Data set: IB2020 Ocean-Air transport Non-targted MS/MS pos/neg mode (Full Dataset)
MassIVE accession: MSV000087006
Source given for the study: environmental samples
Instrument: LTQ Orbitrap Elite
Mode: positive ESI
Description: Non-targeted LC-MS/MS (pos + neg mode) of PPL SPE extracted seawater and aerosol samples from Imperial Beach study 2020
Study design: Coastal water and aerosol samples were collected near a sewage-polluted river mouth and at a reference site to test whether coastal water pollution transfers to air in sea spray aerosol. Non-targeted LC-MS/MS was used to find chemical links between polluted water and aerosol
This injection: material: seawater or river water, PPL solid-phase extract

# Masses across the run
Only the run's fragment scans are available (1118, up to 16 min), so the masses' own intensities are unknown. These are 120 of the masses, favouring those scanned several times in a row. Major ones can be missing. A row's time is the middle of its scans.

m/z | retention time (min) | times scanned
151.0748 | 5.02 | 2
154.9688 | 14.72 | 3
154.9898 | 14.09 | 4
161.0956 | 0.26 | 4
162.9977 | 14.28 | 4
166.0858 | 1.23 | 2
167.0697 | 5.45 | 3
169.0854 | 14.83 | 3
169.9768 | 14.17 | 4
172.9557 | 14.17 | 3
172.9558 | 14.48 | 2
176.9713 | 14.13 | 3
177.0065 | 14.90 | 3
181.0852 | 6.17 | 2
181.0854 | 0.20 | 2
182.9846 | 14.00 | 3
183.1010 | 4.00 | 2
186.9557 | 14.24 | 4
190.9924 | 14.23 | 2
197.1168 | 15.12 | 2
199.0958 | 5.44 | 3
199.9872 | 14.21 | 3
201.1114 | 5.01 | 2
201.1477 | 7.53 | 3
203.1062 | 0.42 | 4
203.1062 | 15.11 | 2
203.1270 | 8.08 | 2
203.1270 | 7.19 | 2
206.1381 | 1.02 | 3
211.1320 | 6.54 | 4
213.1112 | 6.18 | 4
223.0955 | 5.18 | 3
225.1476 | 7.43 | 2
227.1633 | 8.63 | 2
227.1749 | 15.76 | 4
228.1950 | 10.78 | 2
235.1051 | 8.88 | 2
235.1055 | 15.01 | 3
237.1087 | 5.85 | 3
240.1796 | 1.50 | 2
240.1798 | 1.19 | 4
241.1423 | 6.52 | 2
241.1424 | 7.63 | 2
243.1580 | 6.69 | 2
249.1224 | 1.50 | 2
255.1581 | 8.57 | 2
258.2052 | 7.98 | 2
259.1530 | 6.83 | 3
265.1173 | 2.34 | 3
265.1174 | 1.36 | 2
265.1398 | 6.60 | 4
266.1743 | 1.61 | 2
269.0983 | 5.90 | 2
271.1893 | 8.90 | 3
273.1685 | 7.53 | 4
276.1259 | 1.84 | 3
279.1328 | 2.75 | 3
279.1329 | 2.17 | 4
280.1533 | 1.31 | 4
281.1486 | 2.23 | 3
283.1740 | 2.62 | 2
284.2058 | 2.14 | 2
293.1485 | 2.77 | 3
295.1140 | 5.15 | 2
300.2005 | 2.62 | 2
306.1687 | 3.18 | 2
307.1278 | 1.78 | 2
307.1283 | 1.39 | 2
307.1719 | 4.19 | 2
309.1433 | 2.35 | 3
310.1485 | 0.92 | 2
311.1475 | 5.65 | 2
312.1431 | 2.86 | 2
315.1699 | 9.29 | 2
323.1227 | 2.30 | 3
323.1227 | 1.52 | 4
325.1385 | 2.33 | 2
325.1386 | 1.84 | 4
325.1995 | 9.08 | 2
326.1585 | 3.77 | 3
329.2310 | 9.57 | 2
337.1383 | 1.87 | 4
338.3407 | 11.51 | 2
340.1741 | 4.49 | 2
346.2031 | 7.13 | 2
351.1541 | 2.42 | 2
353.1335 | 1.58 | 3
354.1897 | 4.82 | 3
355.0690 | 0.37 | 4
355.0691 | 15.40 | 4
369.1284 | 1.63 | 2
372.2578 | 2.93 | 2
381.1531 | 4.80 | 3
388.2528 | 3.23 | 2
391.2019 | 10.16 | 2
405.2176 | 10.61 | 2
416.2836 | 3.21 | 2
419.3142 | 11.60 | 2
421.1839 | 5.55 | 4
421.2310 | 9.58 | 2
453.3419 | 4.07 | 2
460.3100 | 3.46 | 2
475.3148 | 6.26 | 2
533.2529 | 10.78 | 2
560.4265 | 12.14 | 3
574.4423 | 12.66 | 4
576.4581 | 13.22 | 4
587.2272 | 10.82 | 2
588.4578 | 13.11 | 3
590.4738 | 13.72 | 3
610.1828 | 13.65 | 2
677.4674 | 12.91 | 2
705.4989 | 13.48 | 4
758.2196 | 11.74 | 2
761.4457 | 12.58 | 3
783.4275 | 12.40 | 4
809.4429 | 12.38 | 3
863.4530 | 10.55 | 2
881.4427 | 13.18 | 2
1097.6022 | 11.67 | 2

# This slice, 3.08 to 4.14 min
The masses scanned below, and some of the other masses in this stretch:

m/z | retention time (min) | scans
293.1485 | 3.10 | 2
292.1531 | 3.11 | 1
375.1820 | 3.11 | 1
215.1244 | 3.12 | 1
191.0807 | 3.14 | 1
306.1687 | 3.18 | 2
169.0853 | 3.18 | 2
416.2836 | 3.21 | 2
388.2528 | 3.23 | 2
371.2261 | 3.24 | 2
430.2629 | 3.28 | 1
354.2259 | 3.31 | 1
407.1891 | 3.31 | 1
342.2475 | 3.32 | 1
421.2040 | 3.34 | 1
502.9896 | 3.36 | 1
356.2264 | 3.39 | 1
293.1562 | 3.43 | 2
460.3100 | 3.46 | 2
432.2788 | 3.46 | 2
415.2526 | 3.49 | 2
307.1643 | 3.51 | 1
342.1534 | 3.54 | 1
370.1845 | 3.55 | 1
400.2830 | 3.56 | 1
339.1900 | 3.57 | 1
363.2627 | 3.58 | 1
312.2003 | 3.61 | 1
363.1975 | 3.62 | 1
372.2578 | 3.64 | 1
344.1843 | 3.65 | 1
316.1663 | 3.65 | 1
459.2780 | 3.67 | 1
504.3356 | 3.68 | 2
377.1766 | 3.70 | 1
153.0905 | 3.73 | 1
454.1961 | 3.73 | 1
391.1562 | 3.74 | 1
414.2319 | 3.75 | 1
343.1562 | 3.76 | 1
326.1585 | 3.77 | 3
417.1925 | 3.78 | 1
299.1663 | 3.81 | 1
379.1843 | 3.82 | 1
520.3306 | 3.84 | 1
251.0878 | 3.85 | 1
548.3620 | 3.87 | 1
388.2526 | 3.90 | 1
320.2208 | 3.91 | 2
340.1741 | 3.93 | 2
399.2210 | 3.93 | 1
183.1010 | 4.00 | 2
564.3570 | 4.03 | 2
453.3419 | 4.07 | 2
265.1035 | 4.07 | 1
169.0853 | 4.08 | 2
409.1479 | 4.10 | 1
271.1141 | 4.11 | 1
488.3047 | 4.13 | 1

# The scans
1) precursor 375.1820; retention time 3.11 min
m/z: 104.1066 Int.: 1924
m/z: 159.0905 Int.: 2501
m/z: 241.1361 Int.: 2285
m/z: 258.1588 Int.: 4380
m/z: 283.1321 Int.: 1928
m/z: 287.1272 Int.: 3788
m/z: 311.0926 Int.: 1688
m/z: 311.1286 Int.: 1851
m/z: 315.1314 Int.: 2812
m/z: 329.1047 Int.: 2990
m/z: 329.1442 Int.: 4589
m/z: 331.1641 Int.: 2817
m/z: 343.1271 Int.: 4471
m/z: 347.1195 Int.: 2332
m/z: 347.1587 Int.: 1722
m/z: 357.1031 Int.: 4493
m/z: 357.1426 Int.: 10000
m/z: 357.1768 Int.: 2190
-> Small ions: 159.0905 C10H11N2+, 104.1066 C5H14NO+.

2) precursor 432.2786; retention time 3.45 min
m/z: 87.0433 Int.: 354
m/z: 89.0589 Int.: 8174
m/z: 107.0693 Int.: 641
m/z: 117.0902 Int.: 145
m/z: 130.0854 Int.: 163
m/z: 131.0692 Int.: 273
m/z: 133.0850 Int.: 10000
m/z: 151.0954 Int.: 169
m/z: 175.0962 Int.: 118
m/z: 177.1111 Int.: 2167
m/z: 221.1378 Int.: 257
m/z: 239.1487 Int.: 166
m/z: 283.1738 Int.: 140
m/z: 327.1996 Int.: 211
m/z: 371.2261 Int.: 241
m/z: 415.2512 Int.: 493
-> [M+NH4]+ of C18H38O10, probably Nonaethylene glycol, OCCOCCOCCOCCOCCOCCOCCOCCOCCO. Estimated probability 0.88.
Assigned peaks: 415.2512 C18H39O10+ (NH3 lost); 177.1111 C8H17O4+ from *CCOCCOCCOCCO; 133.0850 C6H13O3+ from *CCOCCOCCO; 107.0693 C4H11O3+ from *OCCOCCO; 89.0589 C4H9O2+ from *CCOCCO
Structure candidates for C18H38O10 [M+NH4]+, most likely first: Nonaethylene glycol, OCCOCCOCCOCCOCCOCCOCCOCCOCCO 88%; something else 12%

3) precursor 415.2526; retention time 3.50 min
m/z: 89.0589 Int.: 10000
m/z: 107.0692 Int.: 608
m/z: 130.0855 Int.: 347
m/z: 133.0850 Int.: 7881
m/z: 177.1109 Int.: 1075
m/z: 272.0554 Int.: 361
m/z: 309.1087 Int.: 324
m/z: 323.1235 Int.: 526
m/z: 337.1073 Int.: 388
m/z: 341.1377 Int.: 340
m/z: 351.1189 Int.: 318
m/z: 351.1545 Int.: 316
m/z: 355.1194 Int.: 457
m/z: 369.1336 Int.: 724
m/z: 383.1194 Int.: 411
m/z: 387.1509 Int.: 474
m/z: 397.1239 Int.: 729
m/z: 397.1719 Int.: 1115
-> Appears at about the same time as scan 2, and the two masses fit one molecule, C18H38O10, as [M+NH4]+ there and [M+H]+ here. Tentatively Nonaethylene glycol, OCCOCCOCCOCCOCCOCCOCCOCCOCCO (C18H38O10, [M+H]+). Estimated probability 0.59. Likely class: Organooxygen compounds.
Assigned peaks: 177.1109 C8H17O4+; 133.0850 C6H13O3+; 107.0692 C4H11O3+; 89.0589 C4H9O2+
Structure candidates for C18H38O10 [M+H]+, most likely first: Nonaethylene glycol, OCCOCCOCCOCCOCCOCCOCCOCCOCCO 59%; something else 41%

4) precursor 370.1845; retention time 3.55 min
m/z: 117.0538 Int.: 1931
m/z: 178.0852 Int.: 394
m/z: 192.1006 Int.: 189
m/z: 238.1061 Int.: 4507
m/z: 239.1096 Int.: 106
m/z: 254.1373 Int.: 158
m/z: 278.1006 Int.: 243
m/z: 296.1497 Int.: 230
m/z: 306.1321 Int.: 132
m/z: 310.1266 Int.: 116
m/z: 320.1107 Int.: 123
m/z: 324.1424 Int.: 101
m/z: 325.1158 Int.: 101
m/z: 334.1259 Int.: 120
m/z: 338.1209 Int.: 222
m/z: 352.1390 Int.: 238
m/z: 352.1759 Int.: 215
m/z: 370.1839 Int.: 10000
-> Best ion formula, uncertain: C18H28NO7+. Estimated probability 0.53.
Assigned peaks: 370.1839 precursor; 238.1061 C12H16NO4+; 192.1006 C11H14NO2+; 178.0852 C10H12NO2+; 117.0538 C5H9O3+

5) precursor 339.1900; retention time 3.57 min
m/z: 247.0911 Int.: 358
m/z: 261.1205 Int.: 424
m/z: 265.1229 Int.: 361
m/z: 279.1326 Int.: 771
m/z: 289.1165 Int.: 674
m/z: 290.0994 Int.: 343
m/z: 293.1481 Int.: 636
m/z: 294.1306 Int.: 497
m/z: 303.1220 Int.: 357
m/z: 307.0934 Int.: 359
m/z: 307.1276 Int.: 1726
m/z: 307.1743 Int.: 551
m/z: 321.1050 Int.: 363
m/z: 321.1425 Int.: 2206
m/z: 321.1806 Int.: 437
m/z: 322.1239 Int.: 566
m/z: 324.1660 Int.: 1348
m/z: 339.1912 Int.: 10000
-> Neutral losses: C2H7N to 294.1306, C2H6O to 293.1481.

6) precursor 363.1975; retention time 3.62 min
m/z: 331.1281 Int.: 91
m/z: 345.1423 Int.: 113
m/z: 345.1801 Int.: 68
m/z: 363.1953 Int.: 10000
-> Ion formula C15H32NaO8+; adduct and structure open. Another ion of the same compound would help confirm this.

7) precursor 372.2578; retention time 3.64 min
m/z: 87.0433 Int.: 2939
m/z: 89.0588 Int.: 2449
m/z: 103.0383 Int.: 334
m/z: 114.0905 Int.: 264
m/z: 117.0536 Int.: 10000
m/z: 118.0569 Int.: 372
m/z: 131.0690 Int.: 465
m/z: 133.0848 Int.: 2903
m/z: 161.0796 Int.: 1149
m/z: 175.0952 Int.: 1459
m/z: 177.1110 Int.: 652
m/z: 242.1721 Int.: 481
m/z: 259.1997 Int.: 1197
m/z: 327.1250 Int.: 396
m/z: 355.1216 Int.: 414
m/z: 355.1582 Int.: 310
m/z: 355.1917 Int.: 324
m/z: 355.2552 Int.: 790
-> Likely formula C16H34O8 ([M+NH4]+, ion C16H38NO8+). Estimated probability 0.84.
Assigned peaks: 177.1110 C8H17O4+; 175.0952 C8H15O4+; 161.0796 C7H13O4+; 133.0848 C6H13O3+; 131.0690 C6H11O3+; 117.0536 C5H9O3+; 89.0588 C4H9O2+; 87.0433 C4H7O2+

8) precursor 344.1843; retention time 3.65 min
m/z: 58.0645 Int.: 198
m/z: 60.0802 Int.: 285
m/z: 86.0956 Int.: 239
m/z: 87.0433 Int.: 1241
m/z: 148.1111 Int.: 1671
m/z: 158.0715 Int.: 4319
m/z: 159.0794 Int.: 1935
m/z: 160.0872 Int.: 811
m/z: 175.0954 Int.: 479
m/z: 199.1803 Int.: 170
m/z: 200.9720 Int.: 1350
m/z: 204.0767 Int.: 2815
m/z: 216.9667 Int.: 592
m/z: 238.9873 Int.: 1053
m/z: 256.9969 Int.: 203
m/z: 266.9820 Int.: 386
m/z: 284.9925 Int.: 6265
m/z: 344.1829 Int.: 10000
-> Small ions: 148.1111 C10H14N+, 87.0433 C4H7O2+.

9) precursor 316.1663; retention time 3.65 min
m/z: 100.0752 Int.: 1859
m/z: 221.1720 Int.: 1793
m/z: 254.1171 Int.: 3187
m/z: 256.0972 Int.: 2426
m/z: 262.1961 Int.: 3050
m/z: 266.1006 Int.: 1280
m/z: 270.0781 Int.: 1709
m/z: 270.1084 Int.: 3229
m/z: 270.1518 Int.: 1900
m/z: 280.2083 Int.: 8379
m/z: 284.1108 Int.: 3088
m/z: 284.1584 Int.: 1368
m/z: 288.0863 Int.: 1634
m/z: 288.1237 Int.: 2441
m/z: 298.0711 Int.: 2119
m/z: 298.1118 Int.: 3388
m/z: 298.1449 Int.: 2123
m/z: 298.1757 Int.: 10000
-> Small ions: 100.0752 C5H10NO+.

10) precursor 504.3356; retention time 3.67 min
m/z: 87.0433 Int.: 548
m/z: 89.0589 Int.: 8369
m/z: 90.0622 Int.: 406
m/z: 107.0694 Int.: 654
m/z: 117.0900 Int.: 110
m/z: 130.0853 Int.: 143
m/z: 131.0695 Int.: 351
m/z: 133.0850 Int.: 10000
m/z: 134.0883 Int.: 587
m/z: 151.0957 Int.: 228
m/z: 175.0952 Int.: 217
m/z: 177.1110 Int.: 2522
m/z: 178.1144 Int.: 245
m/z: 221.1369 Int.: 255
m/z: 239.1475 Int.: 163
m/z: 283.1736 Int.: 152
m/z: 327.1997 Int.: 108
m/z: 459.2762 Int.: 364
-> Tentatively CCOCCOCCOCCOCCOCCOCCOCCOCCOCCOCCO (C22H46O11, [M+NH4]+). Estimated probability 0.64. Likely class: Organooxygen compounds.
Assigned peaks: 177.1110 C8H17O4+; 133.0850 C6H13O3+; 107.0694 C4H11O3+; 89.0589 C4H9O2+; 87.0433 C4H7O2+
Structure candidates for C22H46O11 [M+NH4]+, most likely first: CCOCCOCCOCCOCCOCCOCCOCCOCCOCCOCCO 64%; OCCOCCOCCOCCOCCCCOCCOCCOCCOCCOCCO 3%; something else 33%

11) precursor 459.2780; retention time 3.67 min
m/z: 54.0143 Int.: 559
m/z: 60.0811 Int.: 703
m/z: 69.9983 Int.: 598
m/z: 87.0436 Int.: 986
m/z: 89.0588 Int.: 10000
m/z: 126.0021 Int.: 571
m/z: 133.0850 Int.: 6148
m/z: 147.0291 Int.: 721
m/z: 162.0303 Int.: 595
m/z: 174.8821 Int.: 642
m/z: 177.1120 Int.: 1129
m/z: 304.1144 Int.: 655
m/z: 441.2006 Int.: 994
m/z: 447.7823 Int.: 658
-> [M+H]+ of C20H42O11, probably decaethylene glycol, OCCOCCOCCOCCOCCOCCOCCOCCOCCOCCO. A better scan would help confirm this. Estimated probability 0.75.
Assigned peaks: 133.0850 C6H13O3+ from *CCOCCOCCO; 89.0588 C4H9O2+ from *CCOCCO; 87.0436 C4H7O2+
Structure candidates for C20H42O11 [M+H]+, most likely first: decaethylene glycol, OCCOCCOCCOCCOCCOCCOCCOCCOCCOCCO 75%; something else 25%

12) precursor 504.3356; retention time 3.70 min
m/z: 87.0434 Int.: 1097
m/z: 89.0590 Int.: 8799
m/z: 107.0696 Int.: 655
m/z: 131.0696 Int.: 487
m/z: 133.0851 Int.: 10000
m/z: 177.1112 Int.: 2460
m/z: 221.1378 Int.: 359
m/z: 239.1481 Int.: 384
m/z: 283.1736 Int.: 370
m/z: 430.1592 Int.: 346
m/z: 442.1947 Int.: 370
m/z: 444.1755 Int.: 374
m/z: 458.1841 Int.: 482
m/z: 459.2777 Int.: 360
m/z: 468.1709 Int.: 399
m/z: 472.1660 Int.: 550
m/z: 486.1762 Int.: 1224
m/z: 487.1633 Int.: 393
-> Tentatively CCOCCOCCOCCOCCOCCOCCOCCOCCOCCOCCO (C22H46O11, [M+NH4]+). Estimated probability 0.61. Likely class: Organooxygen compounds.
Assigned peaks: 177.1112 C8H17O4+; 133.0851 C6H13O3+; 131.0696 C6H11O3+; 107.0696 C4H11O3+; 89.0590 C4H9O2+; 87.0434 C4H7O2+
Structure candidates for C22H46O11 [M+NH4]+, most likely first: CCOCCOCCOCCOCCOCCOCCOCCOCCOCCOCCO 61%; OCCOCCOCCOCCOCCCCOCCOCCOCCOCCOCCO 3%; something else 36%

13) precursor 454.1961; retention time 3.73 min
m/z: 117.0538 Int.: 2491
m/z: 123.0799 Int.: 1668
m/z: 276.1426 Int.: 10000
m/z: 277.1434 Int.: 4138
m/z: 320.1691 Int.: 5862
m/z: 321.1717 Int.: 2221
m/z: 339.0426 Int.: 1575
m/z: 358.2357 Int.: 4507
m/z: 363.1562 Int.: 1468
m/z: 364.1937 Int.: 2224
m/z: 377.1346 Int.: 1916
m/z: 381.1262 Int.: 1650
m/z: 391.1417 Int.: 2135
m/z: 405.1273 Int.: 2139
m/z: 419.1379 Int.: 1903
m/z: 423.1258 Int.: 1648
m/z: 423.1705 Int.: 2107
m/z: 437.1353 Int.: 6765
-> Small ions: 123.0799 C8H11O+, 117.0538 C5H9O3+.

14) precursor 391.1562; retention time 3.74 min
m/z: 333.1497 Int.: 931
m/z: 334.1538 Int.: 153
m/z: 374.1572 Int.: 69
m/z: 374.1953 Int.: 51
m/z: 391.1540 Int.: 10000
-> Best ion formula, uncertain: C15H28NaO10+. Estimated probability 0.64.
Assigned peaks: 391.1540 precursor; 333.1497 C13H26NaO8+ (C2H2O2 lost)

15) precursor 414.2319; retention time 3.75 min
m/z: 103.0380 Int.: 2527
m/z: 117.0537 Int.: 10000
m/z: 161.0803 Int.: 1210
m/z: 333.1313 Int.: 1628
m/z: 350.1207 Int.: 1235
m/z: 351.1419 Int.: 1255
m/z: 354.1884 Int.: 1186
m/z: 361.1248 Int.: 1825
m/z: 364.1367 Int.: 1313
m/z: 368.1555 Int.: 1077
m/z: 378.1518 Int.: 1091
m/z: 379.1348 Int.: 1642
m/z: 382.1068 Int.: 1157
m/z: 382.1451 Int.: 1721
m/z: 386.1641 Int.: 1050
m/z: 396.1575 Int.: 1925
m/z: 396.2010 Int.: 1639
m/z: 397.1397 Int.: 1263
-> Ion formula C17H36NO10+; adduct and structure open. A better scan would help confirm this.

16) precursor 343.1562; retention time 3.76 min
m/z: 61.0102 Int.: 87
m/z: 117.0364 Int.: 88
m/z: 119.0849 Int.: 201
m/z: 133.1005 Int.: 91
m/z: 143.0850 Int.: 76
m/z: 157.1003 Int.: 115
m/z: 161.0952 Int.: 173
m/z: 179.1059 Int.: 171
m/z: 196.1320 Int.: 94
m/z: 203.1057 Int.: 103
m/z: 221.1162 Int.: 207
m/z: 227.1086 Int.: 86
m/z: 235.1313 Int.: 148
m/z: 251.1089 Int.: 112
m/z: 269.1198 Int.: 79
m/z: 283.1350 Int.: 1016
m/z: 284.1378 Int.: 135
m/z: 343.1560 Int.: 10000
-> Tentative formulas, best first: C17H27O5S+, score 0.76. Assuming C17H27O5S+: assigned product ions: 283.1350 C15H23O3S+, 251.1089 C14H19O2S+, 235.1313 C14H19O3+, 227.1086 C12H19O2S+, 221.1162 C13H17O3+, 203.1057 C13H15O2+, 179.1059 C11H15O2+, 161.0952 C11H13O+, 157.1003 C12H13+, 143.0850 C11H11+, 133.1005 C10H13+, 119.0849 C9H11+, 117.0364 C5H9OS+, 61.0102 C2H5S+. Neutral losses: C2H4O2 to 283.1350.

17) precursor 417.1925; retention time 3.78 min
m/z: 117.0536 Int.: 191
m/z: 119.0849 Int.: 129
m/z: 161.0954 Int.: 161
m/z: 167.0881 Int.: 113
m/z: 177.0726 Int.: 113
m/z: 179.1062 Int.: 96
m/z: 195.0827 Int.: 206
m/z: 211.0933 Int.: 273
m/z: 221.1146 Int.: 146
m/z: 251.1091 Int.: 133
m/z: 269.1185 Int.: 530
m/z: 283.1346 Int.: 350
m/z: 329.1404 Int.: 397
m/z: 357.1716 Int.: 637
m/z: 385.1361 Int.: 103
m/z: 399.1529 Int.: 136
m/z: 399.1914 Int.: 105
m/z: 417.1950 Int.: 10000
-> Neutral losses: C2H4O2 to 357.1716. Small ions: 119.0849 C9H11+, 117.0536 C5H9O3+.

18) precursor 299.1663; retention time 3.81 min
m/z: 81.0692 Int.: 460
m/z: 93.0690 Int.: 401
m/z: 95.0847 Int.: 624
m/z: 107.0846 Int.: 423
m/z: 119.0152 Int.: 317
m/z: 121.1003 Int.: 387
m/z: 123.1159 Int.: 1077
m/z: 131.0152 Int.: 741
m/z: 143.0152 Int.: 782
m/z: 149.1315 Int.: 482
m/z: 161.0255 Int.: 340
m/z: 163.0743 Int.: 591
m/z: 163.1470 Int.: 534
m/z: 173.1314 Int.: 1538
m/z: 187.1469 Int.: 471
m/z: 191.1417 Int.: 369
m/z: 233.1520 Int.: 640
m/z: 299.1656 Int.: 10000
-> Best ion formula, uncertain: C16H27O3S+. Estimated probability 0.75.
Assigned peaks: 299.1656 precursor; 233.1520 C15H21O2+; 191.1417 C13H19O+; 187.1469 C14H19+; 173.1314 C13H17+; 163.1470 C12H19+; 163.0743 C10H11O2+; 161.0255 C6H9O3S+; 149.1315 C11H17+; 143.0152 C6H7O2S+; 131.0152 C5H7O2S+; 123.1159 C9H15+; 121.1003 C9H13+; 119.0152 C4H7O2S+; 107.0846 C8H11+; 95.0847 C7H11+; 93.0690 C7H9+; 81.0692 C6H9+

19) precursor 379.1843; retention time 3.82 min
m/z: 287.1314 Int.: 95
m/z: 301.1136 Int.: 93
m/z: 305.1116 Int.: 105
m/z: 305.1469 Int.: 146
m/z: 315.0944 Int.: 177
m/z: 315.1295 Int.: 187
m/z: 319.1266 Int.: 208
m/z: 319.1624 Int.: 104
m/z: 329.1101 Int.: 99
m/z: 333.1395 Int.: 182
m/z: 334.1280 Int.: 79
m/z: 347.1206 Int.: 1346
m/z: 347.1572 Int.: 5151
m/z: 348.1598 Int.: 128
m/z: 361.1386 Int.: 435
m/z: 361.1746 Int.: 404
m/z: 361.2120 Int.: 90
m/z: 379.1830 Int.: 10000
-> Tentative formulas, best first: C19H27N2O6+, score 0.77. If right, neutral C19H26N2O6, [M+H]+. Assuming C19H27N2O6+: peaks explained: 347.1572 C18H23N2O5+, 319.1266 C16H19N2O5+. Neutral losses: CH4O to 347.1572.

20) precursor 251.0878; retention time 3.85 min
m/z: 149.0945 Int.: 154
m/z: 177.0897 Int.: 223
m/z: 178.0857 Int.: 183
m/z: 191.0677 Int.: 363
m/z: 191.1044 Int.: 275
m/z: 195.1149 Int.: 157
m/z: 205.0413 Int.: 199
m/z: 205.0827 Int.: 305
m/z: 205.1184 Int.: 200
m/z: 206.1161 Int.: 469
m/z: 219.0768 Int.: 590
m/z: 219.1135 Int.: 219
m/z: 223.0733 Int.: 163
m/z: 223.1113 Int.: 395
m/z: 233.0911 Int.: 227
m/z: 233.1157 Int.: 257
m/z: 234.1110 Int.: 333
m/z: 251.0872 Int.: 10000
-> Best ion formula, uncertain: C11H16NaO5+. Another ion of the same compound would help confirm this.

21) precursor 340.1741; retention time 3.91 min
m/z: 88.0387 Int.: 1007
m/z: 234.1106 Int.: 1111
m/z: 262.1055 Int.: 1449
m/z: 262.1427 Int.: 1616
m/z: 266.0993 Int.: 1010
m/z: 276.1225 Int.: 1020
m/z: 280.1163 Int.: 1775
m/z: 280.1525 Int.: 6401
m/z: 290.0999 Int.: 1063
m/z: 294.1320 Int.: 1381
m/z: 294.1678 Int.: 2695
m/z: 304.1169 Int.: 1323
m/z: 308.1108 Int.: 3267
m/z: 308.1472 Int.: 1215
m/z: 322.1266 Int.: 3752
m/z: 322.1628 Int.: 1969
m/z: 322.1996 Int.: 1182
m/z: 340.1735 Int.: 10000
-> Likely formula C17H25NO6 ([M+H]+, ion C17H26NO6+). Estimated probability 0.86.
Assigned peaks: 340.1735 precursor; 322.1628 C17H24NO5+ (H2O lost); 308.1472 C16H22NO5+ (CH4O lost); 294.1678 C16H24NO4+ (CH2O2 lost); 294.1320 C15H20NO5+ (C2H6O lost); 280.1525 C15H22NO4+ (C2H4O2 lost); 280.1163 C14H18NO5+ (C3H8O lost); 262.1427 C15H20NO3+ (C2H6O3 lost); 262.1055 C14H16NO4+; 234.1106 C13H16NO3+; 88.0387 C3H6NO2+

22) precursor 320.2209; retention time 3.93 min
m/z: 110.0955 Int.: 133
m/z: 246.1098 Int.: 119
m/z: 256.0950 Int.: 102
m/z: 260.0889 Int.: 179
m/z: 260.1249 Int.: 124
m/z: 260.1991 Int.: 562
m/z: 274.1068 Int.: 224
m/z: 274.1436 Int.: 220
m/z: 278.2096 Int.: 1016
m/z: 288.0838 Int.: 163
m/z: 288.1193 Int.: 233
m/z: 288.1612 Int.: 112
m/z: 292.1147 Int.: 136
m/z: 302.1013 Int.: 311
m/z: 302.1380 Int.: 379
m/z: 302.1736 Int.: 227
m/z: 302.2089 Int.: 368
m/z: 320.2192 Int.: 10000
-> Likely formula C19H29NO3 ([M+H]+, ion C19H30NO3+).

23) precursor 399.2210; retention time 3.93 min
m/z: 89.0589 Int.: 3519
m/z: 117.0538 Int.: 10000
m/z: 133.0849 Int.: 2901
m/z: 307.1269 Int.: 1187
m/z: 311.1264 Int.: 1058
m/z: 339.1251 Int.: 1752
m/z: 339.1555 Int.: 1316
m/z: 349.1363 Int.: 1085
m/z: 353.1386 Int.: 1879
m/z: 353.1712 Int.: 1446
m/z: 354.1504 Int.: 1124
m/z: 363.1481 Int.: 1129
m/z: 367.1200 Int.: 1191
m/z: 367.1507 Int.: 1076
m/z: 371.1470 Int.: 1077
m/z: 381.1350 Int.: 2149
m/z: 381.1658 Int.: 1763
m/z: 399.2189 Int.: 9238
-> Likely formula C17H34O10 ([M+H]+, ion C17H35O10+).

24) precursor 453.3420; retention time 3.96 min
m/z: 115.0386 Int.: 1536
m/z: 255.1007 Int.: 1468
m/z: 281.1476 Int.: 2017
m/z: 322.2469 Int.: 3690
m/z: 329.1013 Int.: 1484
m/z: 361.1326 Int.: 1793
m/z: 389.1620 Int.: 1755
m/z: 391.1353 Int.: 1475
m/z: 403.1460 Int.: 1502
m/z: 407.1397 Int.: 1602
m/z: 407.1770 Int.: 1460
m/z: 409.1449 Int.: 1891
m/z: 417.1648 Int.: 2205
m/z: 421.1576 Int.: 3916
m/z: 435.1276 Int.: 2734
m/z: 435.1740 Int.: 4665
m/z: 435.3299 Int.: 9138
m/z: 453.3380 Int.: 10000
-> Ion formula C24H45N4O4+; adduct and structure open. A better scan would help confirm this.

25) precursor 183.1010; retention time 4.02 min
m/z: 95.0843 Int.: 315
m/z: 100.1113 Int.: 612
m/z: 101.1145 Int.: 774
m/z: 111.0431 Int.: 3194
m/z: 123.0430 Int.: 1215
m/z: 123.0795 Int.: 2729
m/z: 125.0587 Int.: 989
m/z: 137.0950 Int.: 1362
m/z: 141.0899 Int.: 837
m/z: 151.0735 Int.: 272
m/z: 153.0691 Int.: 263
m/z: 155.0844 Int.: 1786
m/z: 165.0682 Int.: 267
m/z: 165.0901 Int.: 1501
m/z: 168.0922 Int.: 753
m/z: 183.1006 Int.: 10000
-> Likely formula C10H14O3 ([M+H]+, ion C10H15O3+). Estimated probability 0.86.
Assigned peaks: 183.1006 precursor; 165.0901 C10H13O2+ (H2O lost); 151.0735 C9H11O2+ (CH4O lost); 141.0899 C8H13O2+ (C2H2O lost); 137.0950 C9H13O+ (CH2O2 lost); 125.0587 C7H9O2+ (C3H6O lost); 123.0795 C8H11O+ (C2H4O2 lost); 123.0430 C7H7O2+ (C3H8O lost); 111.0431 C6H7O2+ (C4H8O lost); 95.0843 C7H11+ (C3H4O3 lost)
Structure candidates for C10H14O3 [M+H]+, most likely first: 5-(2-oxopropyl)-5-propan-2-ylfuran-2-one, CC(=O)CC1(C(C)C)C=CC(=O)O1 5%; 3-[(E)-4-methylpent-2-enyl]oxolane-2,5-dione, CC(C)C=CCC1CC(=O)OC1=O 5%; UNII-14V1A0283O, CC(=O)CCC1=CC(=O)OC1(C)C 3%; something else 87%

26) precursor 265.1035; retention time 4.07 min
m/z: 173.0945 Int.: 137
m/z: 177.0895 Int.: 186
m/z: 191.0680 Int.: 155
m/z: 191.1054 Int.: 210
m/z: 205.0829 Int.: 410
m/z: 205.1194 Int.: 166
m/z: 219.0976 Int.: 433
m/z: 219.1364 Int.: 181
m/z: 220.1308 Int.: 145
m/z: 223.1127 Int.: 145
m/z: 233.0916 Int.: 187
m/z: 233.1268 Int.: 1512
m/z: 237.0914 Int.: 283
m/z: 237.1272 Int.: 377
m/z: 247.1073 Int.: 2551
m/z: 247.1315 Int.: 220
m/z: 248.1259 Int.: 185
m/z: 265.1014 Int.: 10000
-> Best ion formula, uncertain: C12H18NaO5+. Another ion of the same compound would help confirm this.

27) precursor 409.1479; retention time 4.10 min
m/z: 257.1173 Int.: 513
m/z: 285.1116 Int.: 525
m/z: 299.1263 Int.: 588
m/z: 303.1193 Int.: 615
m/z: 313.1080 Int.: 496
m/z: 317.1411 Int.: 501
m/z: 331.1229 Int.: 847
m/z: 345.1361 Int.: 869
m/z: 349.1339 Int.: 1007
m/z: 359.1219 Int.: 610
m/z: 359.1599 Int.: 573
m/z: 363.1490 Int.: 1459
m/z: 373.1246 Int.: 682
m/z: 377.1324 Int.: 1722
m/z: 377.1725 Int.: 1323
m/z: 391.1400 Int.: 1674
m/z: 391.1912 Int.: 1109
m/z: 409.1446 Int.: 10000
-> Best ion formula, uncertain: C20H25O9+.

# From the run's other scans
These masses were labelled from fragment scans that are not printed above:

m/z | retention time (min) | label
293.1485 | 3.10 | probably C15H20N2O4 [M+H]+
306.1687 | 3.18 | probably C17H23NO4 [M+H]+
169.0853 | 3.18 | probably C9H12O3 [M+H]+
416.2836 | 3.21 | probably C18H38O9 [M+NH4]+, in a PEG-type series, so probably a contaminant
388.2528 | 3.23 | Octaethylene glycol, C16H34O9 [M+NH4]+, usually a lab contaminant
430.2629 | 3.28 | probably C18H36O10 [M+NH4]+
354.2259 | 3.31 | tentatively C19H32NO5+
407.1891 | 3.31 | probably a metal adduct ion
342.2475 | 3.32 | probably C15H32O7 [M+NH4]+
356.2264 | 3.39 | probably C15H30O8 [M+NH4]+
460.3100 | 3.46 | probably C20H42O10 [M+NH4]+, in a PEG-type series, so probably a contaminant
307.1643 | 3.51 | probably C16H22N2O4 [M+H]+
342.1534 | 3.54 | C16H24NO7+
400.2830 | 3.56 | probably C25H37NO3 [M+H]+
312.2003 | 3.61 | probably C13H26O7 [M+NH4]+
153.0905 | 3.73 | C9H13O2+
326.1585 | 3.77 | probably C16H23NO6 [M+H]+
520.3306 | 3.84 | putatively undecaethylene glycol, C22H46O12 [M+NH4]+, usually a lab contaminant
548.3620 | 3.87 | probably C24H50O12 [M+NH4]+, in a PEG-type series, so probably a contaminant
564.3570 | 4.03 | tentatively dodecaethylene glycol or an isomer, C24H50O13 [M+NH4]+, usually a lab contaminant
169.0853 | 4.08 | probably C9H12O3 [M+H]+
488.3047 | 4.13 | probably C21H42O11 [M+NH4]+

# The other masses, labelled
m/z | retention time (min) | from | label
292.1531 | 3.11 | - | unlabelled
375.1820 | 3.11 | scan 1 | unlabelled
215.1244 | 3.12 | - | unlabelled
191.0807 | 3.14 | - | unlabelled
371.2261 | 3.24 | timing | probably [M+H]+ of the molecule that gives 388.2528 (Octaethylene glycol), usually a lab contaminant
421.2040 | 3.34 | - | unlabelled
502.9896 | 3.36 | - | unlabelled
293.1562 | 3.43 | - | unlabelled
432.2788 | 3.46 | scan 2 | likely Nonaethylene glycol, C18H38O10 [M+NH4]+, usually a lab contaminant
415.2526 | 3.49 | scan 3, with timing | probably [M+H]+ of the molecule that gives 432.2788 (likely Nonaethylene glycol), usually a lab contaminant
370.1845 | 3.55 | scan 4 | tentatively C18H28NO7+
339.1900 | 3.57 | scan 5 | unlabelled
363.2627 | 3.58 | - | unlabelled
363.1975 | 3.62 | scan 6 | probably C15H32NaO8+
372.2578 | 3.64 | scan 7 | probably C16H34O8 [M+NH4]+, in a PEG-type series, so probably a contaminant
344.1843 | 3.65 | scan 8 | unlabelled
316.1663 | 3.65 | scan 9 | unlabelled
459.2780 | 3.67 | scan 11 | likely decaethylene glycol, C20H42O11 [M+H]+, usually a lab contaminant
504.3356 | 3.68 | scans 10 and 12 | tentatively CCOCCOCCOCCOCCOCCOCCOCCOCCOCCOCCO, C22H46O11 [M+NH4]+, usually a lab contaminant
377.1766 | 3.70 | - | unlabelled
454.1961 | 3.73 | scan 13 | unlabelled
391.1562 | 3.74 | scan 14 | tentatively C15H28NaO10+
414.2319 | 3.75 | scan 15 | probably C17H36NO10+
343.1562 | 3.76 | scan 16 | unlabelled
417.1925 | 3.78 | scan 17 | unlabelled
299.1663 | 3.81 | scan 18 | tentatively C16H27O3S+
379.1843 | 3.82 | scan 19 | unlabelled
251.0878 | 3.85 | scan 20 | tentatively C11H16NaO5+
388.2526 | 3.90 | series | probably an ethoxylated polymer, in a series 44.026 Da apart in neutral mass
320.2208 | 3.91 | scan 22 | probably C19H29NO3 [M+H]+
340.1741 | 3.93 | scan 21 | probably C17H25NO6 [M+H]+
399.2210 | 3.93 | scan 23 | probably C17H34O10 [M+H]+
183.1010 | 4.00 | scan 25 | probably C10H14O3 [M+H]+
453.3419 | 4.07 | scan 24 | probably C24H45N4O4+
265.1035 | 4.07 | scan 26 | tentatively C12H18NaO5+
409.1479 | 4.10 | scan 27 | tentatively C20H25O9+
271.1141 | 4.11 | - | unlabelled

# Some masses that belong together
- At 3.23 min, 2 masses probably come from one molecule, Octaethylene glycol (C16H34O9), usually a lab contaminant: 388.2528 [M+NH4]+ and 371.2261 [M+H]+.
- At 3.46 min, 2 masses probably come from one molecule, likely Nonaethylene glycol (C18H38O10), usually a lab contaminant: 432.2788 [M+NH4]+ and 415.2526 [M+H]+.